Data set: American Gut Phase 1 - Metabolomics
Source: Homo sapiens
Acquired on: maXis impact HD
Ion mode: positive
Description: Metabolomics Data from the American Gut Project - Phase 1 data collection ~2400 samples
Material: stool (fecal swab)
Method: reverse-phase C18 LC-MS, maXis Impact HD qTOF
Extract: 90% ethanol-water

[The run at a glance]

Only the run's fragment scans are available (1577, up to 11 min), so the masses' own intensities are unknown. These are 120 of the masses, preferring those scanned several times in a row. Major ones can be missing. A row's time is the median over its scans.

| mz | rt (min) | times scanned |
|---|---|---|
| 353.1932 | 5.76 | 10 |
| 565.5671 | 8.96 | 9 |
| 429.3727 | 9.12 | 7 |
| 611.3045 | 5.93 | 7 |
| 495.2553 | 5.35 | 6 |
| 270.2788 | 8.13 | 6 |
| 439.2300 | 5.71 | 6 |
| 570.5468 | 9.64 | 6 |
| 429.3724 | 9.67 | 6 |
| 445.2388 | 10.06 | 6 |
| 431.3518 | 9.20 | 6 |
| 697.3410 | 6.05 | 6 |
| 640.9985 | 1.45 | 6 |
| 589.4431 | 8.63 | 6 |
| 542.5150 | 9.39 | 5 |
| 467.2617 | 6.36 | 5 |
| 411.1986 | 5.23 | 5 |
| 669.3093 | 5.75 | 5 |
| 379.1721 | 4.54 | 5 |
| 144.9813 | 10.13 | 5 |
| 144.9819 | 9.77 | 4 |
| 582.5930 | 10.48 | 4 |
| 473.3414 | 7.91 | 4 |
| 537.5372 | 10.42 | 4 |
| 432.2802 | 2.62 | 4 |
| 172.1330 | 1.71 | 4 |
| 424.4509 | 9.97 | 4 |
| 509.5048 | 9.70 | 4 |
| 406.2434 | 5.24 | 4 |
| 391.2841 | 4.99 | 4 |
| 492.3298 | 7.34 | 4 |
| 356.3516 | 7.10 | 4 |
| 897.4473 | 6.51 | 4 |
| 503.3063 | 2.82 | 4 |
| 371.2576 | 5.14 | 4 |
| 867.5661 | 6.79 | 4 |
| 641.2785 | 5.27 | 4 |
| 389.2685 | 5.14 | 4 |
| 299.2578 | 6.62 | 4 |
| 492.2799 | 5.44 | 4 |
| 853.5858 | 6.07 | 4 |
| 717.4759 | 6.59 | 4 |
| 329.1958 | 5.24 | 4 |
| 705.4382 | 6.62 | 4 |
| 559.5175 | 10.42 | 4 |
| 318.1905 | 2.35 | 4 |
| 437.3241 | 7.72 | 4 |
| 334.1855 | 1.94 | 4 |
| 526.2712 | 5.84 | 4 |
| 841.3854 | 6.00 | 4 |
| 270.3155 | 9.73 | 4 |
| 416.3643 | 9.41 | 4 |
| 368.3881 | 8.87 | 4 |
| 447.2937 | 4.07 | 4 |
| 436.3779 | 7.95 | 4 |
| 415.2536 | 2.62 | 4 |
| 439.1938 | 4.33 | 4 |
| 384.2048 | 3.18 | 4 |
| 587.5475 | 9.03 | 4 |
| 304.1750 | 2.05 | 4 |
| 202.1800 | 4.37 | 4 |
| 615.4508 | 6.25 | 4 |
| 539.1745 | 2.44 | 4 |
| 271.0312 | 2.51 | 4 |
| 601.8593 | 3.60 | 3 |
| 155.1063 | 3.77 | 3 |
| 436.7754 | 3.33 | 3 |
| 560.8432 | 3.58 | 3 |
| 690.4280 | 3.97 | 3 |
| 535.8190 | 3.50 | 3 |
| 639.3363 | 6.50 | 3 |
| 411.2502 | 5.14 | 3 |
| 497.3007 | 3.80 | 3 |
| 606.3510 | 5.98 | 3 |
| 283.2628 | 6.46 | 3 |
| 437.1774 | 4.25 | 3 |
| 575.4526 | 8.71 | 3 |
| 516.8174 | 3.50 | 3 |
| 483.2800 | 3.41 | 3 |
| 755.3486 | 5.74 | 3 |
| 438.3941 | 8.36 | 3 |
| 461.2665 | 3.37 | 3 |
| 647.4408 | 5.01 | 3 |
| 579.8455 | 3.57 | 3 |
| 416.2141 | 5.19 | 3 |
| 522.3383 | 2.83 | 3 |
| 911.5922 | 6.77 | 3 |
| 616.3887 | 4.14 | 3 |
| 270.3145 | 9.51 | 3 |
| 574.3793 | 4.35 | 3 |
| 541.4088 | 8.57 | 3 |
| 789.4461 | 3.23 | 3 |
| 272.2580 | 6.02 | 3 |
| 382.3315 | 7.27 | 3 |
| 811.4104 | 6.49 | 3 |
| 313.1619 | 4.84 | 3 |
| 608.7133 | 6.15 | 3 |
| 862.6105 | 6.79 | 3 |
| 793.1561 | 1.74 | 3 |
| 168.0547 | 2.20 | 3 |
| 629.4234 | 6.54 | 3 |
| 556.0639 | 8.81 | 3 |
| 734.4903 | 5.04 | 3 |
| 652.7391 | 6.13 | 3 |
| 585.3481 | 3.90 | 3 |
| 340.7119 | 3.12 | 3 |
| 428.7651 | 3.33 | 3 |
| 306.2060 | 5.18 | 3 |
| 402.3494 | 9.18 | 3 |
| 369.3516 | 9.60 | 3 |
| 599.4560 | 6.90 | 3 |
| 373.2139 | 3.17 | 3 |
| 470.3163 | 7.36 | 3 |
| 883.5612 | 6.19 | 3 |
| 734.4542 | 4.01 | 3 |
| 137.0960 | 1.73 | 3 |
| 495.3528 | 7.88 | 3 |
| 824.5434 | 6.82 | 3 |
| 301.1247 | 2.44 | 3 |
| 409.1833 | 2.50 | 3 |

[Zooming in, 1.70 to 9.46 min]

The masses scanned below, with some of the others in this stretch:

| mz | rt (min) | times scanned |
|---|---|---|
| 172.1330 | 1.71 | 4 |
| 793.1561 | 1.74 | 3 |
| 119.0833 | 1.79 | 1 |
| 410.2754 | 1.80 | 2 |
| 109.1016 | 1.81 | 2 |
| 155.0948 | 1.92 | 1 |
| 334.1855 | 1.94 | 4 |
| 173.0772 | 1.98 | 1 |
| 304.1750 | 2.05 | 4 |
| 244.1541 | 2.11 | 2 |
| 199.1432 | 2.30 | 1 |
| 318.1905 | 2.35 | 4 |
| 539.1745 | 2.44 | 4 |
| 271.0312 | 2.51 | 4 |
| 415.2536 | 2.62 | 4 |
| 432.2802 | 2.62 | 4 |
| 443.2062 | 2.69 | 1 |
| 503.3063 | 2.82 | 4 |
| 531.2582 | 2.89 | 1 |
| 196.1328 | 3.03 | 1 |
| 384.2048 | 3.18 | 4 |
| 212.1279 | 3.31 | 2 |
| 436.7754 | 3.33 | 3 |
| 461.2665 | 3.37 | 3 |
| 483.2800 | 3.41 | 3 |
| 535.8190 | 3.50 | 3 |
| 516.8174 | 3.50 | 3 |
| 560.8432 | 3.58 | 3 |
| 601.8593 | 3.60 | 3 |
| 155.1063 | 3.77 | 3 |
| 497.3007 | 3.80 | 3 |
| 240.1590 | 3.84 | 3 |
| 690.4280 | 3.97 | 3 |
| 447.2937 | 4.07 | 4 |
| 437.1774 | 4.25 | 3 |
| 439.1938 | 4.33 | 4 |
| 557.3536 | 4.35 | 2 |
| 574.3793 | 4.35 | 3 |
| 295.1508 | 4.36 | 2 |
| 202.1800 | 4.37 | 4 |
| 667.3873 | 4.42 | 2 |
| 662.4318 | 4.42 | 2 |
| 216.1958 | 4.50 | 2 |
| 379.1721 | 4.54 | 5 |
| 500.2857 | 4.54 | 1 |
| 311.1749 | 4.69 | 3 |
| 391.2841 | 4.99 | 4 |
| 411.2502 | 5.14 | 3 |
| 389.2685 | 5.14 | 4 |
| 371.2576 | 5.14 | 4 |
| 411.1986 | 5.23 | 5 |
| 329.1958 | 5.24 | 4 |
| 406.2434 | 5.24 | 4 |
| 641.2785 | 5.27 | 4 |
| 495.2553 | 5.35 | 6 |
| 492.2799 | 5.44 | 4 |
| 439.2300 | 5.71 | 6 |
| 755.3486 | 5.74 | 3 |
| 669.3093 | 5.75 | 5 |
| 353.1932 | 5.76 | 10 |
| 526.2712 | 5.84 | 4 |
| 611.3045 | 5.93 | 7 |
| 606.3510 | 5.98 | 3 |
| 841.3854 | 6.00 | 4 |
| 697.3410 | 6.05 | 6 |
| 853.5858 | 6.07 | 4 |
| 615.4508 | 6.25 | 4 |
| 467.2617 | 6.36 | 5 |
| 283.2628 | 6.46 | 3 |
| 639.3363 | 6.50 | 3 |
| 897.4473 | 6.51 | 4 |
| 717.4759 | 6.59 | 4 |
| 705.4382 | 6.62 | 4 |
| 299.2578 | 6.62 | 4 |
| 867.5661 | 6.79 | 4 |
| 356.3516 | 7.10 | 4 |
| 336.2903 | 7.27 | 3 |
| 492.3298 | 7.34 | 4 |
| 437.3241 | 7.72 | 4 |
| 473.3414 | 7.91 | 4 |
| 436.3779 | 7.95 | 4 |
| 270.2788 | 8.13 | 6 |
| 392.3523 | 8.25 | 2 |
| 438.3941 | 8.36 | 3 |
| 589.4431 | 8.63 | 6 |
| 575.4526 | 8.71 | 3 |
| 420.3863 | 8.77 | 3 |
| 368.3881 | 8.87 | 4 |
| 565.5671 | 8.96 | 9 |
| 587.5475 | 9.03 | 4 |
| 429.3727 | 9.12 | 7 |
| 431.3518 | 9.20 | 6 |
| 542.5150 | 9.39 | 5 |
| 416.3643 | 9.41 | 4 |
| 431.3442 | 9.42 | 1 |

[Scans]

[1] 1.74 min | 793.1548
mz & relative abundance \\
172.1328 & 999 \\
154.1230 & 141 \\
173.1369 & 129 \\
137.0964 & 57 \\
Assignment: Fragments with one fitting formula: 154.1230 C9H16NO+, 137.0964 C9H13O+. No confident formula. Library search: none.

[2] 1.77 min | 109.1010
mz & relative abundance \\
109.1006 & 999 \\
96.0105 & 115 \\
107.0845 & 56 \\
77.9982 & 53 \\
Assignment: Ion formula probably C8H13+.

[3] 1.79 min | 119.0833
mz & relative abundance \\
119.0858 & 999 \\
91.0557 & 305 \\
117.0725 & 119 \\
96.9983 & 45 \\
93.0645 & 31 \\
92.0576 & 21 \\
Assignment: The ion is C9H11+.

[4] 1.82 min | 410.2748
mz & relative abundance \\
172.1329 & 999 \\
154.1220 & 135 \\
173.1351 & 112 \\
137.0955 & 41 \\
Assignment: Candidate ion formulas, none certain: C19H40NO8+, score 0.53. Assuming C19H40NO8+: fragment formulas: 172.1329 C9H18NO2+, 154.1220 C9H16NO+, 137.0955 C9H13O+. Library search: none.

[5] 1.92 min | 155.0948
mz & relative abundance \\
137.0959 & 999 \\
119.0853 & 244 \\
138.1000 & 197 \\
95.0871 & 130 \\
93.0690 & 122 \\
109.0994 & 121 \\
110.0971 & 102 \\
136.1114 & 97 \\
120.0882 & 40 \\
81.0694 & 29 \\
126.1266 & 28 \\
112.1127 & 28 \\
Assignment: Fragments with one fitting formula: 110.0971 C7H12N+, 93.0690 C7H9+. No confident formula. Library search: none.

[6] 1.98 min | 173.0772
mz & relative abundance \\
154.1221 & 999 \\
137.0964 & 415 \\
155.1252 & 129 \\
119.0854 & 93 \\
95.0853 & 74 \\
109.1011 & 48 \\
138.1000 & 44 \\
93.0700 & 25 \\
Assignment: No confident formula. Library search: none.

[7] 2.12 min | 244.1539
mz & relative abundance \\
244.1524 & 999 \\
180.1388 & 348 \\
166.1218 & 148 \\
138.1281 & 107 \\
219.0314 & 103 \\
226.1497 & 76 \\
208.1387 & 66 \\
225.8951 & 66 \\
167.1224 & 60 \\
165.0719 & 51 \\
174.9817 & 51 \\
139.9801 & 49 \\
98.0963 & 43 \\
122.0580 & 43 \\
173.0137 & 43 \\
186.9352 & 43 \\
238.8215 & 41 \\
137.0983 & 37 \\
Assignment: Precursor loses CH2O2 + H2O to 180.1388, C6H10O4 to 98.0963. Fragments with one fitting formula: 138.1281 C9H16N+, 98.0963 C6H12N+. Candidate ion formulas, none certain: C12H22NO4+, score 0.19. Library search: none.

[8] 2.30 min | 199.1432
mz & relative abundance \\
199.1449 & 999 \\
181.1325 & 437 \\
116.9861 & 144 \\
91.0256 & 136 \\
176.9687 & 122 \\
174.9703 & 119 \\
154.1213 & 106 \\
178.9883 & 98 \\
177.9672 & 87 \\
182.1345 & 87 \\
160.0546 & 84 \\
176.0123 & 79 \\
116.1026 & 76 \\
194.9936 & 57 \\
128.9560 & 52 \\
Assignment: Precursor loses H2O to 181.1325, CH3NO to 154.1213. No confident formula. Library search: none.

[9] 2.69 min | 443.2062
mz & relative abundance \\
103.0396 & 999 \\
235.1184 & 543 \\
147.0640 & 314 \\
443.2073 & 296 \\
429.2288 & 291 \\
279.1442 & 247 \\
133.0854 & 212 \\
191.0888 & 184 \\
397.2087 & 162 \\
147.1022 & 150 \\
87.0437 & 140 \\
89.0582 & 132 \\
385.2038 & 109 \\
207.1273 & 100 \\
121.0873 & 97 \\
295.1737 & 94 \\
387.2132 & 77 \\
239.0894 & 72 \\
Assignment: Fragments with one fitting formula: 147.1022 C7H15O3+, 103.0396 C4H7O3+, 87.0437 C4H7O2+. No confident formula. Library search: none.

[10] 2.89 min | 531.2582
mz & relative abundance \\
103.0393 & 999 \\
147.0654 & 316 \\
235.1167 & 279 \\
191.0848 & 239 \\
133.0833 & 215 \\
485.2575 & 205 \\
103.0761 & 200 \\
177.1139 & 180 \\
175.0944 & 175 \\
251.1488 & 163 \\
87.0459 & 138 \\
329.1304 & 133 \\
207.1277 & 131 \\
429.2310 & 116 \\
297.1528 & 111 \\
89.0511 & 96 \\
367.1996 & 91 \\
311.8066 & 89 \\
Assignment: Fragments with one fitting formula: 103.0761 C5H11O2+, 103.0393 C4H7O3+. No confident formula. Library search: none.

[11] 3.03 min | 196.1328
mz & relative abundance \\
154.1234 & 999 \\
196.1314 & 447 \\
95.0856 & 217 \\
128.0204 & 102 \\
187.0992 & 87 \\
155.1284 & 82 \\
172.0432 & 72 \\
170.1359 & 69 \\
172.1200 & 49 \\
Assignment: The ion is C11H18NO2+. A better scan would help confirm this.
Peaks:
  m/z 95.0856 C7H11+
  m/z 154.1234 C9H16NO+ (C2H2O lost)
  m/z 196.1314 C11H18NO2+ precursor

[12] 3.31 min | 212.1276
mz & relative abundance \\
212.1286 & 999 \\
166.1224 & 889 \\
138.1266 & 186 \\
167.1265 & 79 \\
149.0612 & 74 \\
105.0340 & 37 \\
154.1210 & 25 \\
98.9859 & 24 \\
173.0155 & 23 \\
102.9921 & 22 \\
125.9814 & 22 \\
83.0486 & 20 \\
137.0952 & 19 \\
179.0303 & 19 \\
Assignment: The ion is C11H18NO3+. A better scan would help confirm this.
Peaks:
  m/z 105.0340 C7H5O+
  m/z 166.1224 C10H16NO+ (CH2O2 lost)
  m/z 212.1286 C11H18NO3+ precursor

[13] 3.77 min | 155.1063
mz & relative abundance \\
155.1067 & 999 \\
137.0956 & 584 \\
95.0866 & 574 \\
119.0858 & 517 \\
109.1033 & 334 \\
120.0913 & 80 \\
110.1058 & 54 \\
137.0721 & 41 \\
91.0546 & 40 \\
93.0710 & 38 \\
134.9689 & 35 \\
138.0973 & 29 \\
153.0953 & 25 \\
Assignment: Ion C9H15O2+, likely [M+H]+ of C9H14O2; structure open. A better scan would help confirm this.
Chance of each structure for C9H14O2 [M+H]+:
  0.30 Octahydrocoumarin, trans-(-)-, O=C1CCC2CCCCC2O1
  0.16 5-pent-1-enyloxolan-2-one, CCCC=CC1CCC(=O)O1
  0.04 5-(3-methylbut-1-enyl)oxolan-2-one, CC(C)C=CC1CCC(=O)O1
  0.03 5-(2,2-dimethylcyclopropyl)oxolan-2-one, CC1(C)CC1C1CCC(=O)O1
  0.47 not listed
Peaks:
  m/z 91.0546 C7H7+
  m/z 119.0858 C9H11+ (2 H2O lost)
  m/z 137.0956 C9H13O+ (H2O lost)
  m/z 155.1067 C9H15O2+ precursor

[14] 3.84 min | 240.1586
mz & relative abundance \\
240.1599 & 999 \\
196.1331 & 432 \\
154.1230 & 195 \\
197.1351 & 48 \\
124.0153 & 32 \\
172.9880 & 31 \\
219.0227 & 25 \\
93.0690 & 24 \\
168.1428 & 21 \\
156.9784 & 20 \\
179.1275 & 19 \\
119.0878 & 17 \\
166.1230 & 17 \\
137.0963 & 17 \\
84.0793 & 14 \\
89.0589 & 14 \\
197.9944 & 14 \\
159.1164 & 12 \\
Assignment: Candidate ion formulas, none certain: C13H22NO3+, score 0.66. Assuming C13H22NO3+: fragment formulas: 196.1331 C11H18NO2+, 154.1230 C9H16NO+, 93.0690 C7H9+. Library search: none.

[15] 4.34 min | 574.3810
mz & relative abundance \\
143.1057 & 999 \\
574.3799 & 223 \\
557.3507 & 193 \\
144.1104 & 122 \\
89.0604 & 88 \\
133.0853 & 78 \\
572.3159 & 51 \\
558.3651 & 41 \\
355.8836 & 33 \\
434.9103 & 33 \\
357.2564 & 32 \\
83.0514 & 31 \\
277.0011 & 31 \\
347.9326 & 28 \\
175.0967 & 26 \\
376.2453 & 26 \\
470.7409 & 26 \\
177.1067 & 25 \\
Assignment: Tentatively CCCCCC(=O)OCCOCCOCCOCCOCCOCCOCCOCCOCCOCCO (C26H52O12, [M+NH4]+). Class: Fatty Acyls.
Chance of each structure for C26H52O12 [M+NH4]+:
  0.67 CCCCCC(=O)OCCOCCOCCOCCOCCOCCOCCOCCOCCOCCO
  0.04 CCC(C)(C)C(=O)OCCOCCOCCOCCOCCOCCOCCOCCOCCOCCO
  0.29 not listed
Peaks:
  m/z 89.0604 C4H9O2+
  m/z 133.0853 C6H13O3+
  m/z 143.1057 C8H15O2+
  m/z 557.3507 C26H53O12+ (NH3 lost)
  m/z 574.3799 C26H56NO12+ precursor

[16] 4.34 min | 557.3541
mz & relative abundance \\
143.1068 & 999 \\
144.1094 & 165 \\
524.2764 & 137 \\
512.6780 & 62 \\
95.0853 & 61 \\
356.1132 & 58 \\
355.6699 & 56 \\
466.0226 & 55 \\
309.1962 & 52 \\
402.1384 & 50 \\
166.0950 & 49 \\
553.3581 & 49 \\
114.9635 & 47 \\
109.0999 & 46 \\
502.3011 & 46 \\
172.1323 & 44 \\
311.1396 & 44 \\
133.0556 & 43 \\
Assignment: Comes out with scan 15, and the two masses fit one molecule, C26H52O12, as [M+NH4]+ there and [M+H]+ here. So this ion is probably C26H53O12+.
Peaks:
  m/z 95.0853 C7H11+
  m/z 143.1068 C8H15O2+

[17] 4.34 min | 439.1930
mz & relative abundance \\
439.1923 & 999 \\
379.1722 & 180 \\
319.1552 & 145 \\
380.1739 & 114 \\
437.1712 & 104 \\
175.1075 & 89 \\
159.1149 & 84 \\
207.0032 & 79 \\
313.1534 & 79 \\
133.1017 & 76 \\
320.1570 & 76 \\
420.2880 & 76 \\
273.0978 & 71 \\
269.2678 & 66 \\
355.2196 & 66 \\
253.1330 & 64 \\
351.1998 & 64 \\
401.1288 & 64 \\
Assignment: Ion formula probably C20H32NaO9+.

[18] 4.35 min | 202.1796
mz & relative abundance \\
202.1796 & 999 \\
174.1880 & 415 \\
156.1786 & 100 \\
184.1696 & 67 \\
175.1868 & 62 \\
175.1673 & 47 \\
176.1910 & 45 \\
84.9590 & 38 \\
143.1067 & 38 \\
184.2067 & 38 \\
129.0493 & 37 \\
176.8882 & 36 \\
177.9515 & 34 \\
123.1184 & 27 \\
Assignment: The ion is C11H24NO2+. A better scan would help confirm this.

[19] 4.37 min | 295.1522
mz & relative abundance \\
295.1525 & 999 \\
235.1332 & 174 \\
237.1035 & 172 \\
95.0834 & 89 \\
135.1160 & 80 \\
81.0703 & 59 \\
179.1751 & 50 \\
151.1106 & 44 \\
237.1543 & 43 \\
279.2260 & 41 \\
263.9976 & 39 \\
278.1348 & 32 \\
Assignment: Ion formula probably C14H24NaO5+. A better scan would help confirm this.

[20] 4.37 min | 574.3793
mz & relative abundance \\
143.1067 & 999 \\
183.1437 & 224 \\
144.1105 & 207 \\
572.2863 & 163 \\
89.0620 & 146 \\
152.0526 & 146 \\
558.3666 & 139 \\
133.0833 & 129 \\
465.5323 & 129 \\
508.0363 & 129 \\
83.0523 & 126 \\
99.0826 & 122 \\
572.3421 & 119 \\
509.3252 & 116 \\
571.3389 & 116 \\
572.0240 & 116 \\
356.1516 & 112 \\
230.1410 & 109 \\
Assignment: Ion formula probably C26H56NO12+. Some main peaks are unassigned, so the spectrum may be mixed.

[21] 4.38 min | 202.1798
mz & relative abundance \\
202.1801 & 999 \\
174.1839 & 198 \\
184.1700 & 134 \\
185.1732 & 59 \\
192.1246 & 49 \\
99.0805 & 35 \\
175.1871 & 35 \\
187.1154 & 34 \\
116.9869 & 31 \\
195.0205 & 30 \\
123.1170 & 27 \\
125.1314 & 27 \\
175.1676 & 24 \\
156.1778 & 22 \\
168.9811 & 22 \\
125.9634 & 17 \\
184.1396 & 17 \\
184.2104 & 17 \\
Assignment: Ion C11H24NO2+, likely [M+H]+ of C11H23NO2; structure open.

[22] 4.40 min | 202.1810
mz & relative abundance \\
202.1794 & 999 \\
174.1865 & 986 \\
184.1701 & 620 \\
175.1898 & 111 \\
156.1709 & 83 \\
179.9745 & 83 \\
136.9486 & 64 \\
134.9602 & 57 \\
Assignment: The ion is C11H24NO2+. A better scan would help confirm this.

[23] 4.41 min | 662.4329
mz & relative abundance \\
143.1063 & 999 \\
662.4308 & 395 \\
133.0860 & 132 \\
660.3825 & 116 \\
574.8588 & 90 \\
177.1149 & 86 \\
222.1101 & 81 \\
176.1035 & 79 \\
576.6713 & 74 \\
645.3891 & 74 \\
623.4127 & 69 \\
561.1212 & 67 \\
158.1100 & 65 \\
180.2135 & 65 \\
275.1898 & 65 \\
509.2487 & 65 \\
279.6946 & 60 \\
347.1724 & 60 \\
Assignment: The ion is C30H64NO14+. A better scan would help confirm this.
Peaks:
  m/z 133.0860 C6H13O3+
  m/z 143.1063 C8H15O2+
  m/z 662.4308 C30H64NO14+ precursor

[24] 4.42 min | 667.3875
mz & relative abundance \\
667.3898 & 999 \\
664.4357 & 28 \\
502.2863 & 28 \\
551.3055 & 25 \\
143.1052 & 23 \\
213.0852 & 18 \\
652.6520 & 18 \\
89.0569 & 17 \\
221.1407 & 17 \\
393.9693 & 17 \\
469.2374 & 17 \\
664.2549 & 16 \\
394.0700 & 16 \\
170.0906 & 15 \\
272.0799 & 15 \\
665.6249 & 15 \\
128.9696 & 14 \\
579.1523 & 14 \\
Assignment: The ion is C30H60NaO14+. Another ion of the same compound would help confirm this.

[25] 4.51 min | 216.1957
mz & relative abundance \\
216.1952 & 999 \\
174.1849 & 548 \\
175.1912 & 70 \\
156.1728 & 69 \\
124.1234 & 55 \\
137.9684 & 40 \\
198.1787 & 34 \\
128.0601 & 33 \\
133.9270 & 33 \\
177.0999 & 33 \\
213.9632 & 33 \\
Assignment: Ion C12H26NO2+, likely [M+H]+ of C12H25NO2; structure open. A better scan would help confirm this.
Chance of each structure for C12H25NO2 [M+H]+:
  0.09 CC(=O)NCCCCCCCCCCO (in silico)
  0.05 CCCCCCCCN(CCO)C(C)=O (in silico)
  0.86 not listed
Peaks:
  m/z 174.1849 C10H24NO+ (C2H2O lost)
  m/z 216.1952 C12H26NO2+ precursor

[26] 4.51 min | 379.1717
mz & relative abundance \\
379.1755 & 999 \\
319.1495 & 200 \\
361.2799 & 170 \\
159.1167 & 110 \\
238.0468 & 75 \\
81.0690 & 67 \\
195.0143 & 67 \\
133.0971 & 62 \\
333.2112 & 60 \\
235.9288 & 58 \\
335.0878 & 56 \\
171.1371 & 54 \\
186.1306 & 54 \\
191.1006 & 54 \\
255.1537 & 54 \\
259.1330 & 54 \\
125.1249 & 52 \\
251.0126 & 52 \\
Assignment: Precursor loses C2H4O2 to 319.1495. Fragments with one fitting formula: 159.1167 C12H15+, 133.0971 C5H13N2O2+, 81.0690 C6H9+. No confident formula. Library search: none.

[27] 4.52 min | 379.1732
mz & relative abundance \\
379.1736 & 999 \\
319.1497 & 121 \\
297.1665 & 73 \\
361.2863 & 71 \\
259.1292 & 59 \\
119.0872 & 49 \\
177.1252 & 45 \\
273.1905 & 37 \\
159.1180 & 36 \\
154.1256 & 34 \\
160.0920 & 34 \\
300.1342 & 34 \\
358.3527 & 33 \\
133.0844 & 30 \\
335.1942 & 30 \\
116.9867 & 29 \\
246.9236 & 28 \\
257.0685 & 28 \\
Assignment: The ion is C18H28NaO7+. A better scan would help confirm this.

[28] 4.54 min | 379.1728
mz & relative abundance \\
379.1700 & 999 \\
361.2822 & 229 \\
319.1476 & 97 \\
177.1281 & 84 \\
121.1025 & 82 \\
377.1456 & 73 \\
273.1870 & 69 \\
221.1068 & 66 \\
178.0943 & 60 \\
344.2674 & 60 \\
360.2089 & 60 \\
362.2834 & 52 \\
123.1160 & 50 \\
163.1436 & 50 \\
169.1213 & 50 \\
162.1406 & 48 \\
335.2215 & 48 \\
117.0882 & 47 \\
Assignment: The ion is C18H28NaO7+. A better scan would help confirm this.

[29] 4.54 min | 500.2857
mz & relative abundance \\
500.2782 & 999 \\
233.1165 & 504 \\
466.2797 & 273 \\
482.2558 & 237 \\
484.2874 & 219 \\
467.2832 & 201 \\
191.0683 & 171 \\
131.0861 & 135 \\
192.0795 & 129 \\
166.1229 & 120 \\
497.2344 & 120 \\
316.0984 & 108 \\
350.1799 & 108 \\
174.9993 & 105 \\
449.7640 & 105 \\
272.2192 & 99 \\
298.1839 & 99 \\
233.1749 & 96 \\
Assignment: Fragments with one fitting formula: 166.1229 C10H16NO+, 131.0861 C10H11+. No confident formula. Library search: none.

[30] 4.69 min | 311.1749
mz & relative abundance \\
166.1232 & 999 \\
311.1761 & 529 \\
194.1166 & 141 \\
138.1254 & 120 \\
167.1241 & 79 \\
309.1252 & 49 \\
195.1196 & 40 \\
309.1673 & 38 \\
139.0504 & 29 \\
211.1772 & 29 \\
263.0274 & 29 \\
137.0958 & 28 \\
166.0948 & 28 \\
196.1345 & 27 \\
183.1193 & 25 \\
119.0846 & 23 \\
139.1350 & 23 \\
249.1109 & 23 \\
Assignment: Ion C19H23N2O2+, likely [M+H]+ of C19H22N2O2; structure open. A better scan would help confirm this.
Peaks:
  m/z 166.1232 C10H16NO+
  m/z 194.1166 C11H16NO2+
  m/z 311.1761 C19H23N2O2+ precursor

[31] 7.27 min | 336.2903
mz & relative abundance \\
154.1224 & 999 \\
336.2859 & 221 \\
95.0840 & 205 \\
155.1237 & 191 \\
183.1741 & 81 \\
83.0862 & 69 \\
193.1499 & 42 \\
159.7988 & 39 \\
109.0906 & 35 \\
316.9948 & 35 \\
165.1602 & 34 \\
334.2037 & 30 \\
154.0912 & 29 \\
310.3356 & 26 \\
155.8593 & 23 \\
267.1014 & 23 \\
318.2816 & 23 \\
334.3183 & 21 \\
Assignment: Candidate ion formulas, none certain: C21H38NO2+, score 0.85. Top candidate: [M+H]+ of C21H37NO2. Assuming C21H38NO2+: fragments: 183.1741 C12H23O+, 154.1224 C9H16NO+, 83.0862 C6H11+. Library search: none.

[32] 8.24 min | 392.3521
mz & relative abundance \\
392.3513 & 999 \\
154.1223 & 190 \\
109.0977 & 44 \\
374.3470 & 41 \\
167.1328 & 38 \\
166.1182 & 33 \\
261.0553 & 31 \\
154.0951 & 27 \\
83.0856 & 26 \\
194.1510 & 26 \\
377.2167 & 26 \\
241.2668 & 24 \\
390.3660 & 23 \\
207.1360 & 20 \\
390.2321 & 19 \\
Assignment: The ion is C25H46NO2+.

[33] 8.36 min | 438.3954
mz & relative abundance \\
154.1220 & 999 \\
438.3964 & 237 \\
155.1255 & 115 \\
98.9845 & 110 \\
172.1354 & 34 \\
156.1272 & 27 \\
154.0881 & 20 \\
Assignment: Candidate ion formulas, none certain: C27H52NO3+, score 0.52. Top candidate: [M+H]+ of C27H51NO3. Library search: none.

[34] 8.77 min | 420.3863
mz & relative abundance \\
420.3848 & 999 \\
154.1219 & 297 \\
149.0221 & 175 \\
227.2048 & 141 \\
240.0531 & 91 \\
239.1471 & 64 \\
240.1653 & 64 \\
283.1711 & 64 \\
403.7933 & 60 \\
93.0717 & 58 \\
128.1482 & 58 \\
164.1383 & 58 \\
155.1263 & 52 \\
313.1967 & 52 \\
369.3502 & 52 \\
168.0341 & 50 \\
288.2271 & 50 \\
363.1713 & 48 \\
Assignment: Ion formula probably C27H50NO2+. A better scan would help confirm this.

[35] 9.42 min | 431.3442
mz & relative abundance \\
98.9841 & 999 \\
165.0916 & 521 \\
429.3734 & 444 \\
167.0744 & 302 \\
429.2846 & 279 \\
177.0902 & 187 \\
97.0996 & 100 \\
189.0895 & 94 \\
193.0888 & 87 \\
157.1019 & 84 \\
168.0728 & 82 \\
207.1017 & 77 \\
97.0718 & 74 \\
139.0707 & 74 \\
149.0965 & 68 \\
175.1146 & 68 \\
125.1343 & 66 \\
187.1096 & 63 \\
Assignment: Fragments with one fitting formula: 157.1019 C12H13+, 149.0965 C10H13O+. No confident formula. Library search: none.

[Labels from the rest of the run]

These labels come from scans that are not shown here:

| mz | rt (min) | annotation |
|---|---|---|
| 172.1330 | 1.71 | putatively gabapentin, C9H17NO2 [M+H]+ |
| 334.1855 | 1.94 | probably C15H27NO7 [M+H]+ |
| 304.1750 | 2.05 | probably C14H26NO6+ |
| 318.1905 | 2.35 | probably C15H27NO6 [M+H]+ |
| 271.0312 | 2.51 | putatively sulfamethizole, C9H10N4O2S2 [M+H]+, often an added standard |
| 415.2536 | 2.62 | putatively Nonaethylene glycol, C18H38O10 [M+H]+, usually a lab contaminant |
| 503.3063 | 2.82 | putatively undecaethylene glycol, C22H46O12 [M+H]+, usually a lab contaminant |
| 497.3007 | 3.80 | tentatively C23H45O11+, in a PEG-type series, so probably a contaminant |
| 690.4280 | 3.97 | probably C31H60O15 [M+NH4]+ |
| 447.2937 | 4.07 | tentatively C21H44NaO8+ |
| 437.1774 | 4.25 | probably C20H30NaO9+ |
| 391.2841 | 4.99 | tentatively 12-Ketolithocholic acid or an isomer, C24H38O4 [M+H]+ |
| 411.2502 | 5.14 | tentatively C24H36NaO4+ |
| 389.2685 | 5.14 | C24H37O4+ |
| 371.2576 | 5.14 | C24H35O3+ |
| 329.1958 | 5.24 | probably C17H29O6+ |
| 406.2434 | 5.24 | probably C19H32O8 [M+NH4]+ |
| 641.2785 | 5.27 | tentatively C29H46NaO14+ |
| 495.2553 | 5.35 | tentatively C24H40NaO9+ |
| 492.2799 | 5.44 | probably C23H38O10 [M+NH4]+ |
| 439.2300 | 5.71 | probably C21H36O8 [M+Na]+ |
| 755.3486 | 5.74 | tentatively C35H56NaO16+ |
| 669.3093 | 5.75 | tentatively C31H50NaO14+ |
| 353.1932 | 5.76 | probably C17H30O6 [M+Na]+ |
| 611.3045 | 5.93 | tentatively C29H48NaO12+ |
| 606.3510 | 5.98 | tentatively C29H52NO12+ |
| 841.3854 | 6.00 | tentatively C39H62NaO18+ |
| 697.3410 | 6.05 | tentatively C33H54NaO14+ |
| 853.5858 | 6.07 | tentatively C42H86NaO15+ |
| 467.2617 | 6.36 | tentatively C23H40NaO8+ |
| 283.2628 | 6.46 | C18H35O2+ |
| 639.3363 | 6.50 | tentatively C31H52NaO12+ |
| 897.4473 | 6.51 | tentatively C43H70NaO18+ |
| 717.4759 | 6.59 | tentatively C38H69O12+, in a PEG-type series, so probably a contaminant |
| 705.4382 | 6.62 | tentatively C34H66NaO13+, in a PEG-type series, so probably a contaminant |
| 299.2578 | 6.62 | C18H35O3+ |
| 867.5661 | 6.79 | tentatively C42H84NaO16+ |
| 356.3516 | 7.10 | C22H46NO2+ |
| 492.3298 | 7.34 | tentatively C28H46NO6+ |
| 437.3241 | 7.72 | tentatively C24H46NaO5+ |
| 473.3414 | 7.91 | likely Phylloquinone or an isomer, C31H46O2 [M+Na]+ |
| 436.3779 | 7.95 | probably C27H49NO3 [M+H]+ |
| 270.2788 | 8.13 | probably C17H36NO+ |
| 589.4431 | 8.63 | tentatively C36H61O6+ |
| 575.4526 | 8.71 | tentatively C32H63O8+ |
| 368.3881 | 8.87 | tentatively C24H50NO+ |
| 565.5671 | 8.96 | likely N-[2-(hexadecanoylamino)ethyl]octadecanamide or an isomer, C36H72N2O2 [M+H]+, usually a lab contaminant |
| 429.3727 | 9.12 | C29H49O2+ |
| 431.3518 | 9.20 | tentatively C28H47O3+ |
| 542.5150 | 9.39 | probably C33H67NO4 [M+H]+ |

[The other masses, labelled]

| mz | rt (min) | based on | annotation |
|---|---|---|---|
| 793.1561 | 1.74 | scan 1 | no label |
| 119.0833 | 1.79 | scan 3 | probably C9H11+ |
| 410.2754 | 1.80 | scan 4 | no label |
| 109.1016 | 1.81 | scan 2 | tentatively C8H13+ |
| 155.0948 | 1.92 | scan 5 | no label |
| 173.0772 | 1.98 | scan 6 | no label |
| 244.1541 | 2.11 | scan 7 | no label |
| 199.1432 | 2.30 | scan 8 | no label |
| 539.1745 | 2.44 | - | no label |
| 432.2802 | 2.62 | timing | probably [M+NH4]+ of the molecule that gives 415.2536 (putatively Nonaethylene glycol), usually a lab contaminant |
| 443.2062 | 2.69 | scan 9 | no label |
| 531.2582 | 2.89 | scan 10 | no label |
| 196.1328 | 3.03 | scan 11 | probably C11H18NO2+ |
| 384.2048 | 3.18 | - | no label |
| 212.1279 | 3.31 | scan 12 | probably C11H18NO3+ |
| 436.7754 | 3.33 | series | probably an ethoxylated polymer, in a series with steps of C2H4O |
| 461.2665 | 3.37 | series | probably an ethoxylated polymer, in a series with steps of C2H4O |
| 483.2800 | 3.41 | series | probably an ethoxylated polymer, in a series with steps of C2H4O |
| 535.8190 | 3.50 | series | probably an ethoxylated polymer, in a series with steps of C2H4O |
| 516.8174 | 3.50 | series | probably an ethoxylated polymer, in a series with steps of C2H4O |
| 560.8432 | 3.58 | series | probably an ethoxylated polymer, in a series with steps of C2H4O |
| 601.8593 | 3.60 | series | probably an ethoxylated polymer, in a series with steps of C2H4O |
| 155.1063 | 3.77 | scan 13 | probably C9H14O2 [M+H]+ |
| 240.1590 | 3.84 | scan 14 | no label |
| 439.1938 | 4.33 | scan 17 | tentatively C20H32NaO9+ |
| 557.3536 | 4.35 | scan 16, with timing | probably [M+H]+ of the molecule that gives 574.3793 (tentatively CCCCCC(=O)OCCOCCOCCOCCOCCOCCOCCOCCOCCOCCO), usually a lab contaminant |
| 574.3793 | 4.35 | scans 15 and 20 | tentatively CCCCCC(=O)OCCOCCOCCOCCOCCOCCOCCOCCOCCOCCO, C26H52O12 [M+NH4]+, usually a lab contaminant |
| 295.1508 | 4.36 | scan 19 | tentatively C14H24NaO5+ |
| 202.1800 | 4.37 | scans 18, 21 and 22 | probably C11H23NO2 [M+H]+ |
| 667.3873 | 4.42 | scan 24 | probably C30H60NaO14+ |
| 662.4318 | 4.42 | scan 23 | probably C30H64NO14+ |
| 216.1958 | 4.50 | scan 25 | probably C12H25NO2 [M+H]+ |
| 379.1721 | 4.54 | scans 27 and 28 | probably C18H28NaO7+ |
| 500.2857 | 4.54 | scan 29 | no label |
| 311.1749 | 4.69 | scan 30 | probably C19H22N2O2 [M+H]+ |
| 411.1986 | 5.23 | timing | probably [M+Na]+ of the molecule that gives 406.2434 (C19H32O8) |
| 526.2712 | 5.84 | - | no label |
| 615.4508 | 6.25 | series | probably an ethoxylated polymer, in a series with steps of C2H4O |
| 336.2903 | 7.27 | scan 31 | no label |
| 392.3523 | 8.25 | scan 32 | probably C25H46NO2+ |
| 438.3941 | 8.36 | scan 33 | no label |
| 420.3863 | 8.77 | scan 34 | tentatively C27H50NO2+ |
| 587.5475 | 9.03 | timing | probably [M+Na]+ of the molecule that gives 565.5671 (likely N-[2-(hexadecanoylamino)ethyl]octadecanamide or an isomer), usually a lab contaminant |
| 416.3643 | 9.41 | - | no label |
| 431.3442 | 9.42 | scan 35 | no label |

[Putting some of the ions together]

- At 2.62 min, 2 masses probably come from one molecule, putatively Nonaethylene glycol (C18H38O10), usually a lab contaminant: 415.2536 [M+H]+ and 432.2802 [M+NH4]+.
- At 4.35 min, 2 masses probably come from one molecule, tentatively CCCCCC(=O)OCCOCCOCCOCCOCCOCCOCCOCCOCCOCCO (C26H52O12), usually a lab contaminant: 574.3793 [M+NH4]+ and 557.3536 [M+H]+.
- At 5.24 min, 2 masses probably come from one molecule, C19H32O8: 406.2434 [M+NH4]+ and 411.1986 [M+Na]+.
- At 8.96 min, 2 masses probably come from one molecule, likely N-[2-(hexadecanoylamino)ethyl]octadecanamide or an isomer (C36H72N2O2), usually a lab contaminant: 565.5671 [M+H]+ and 587.5475 [M+Na]+.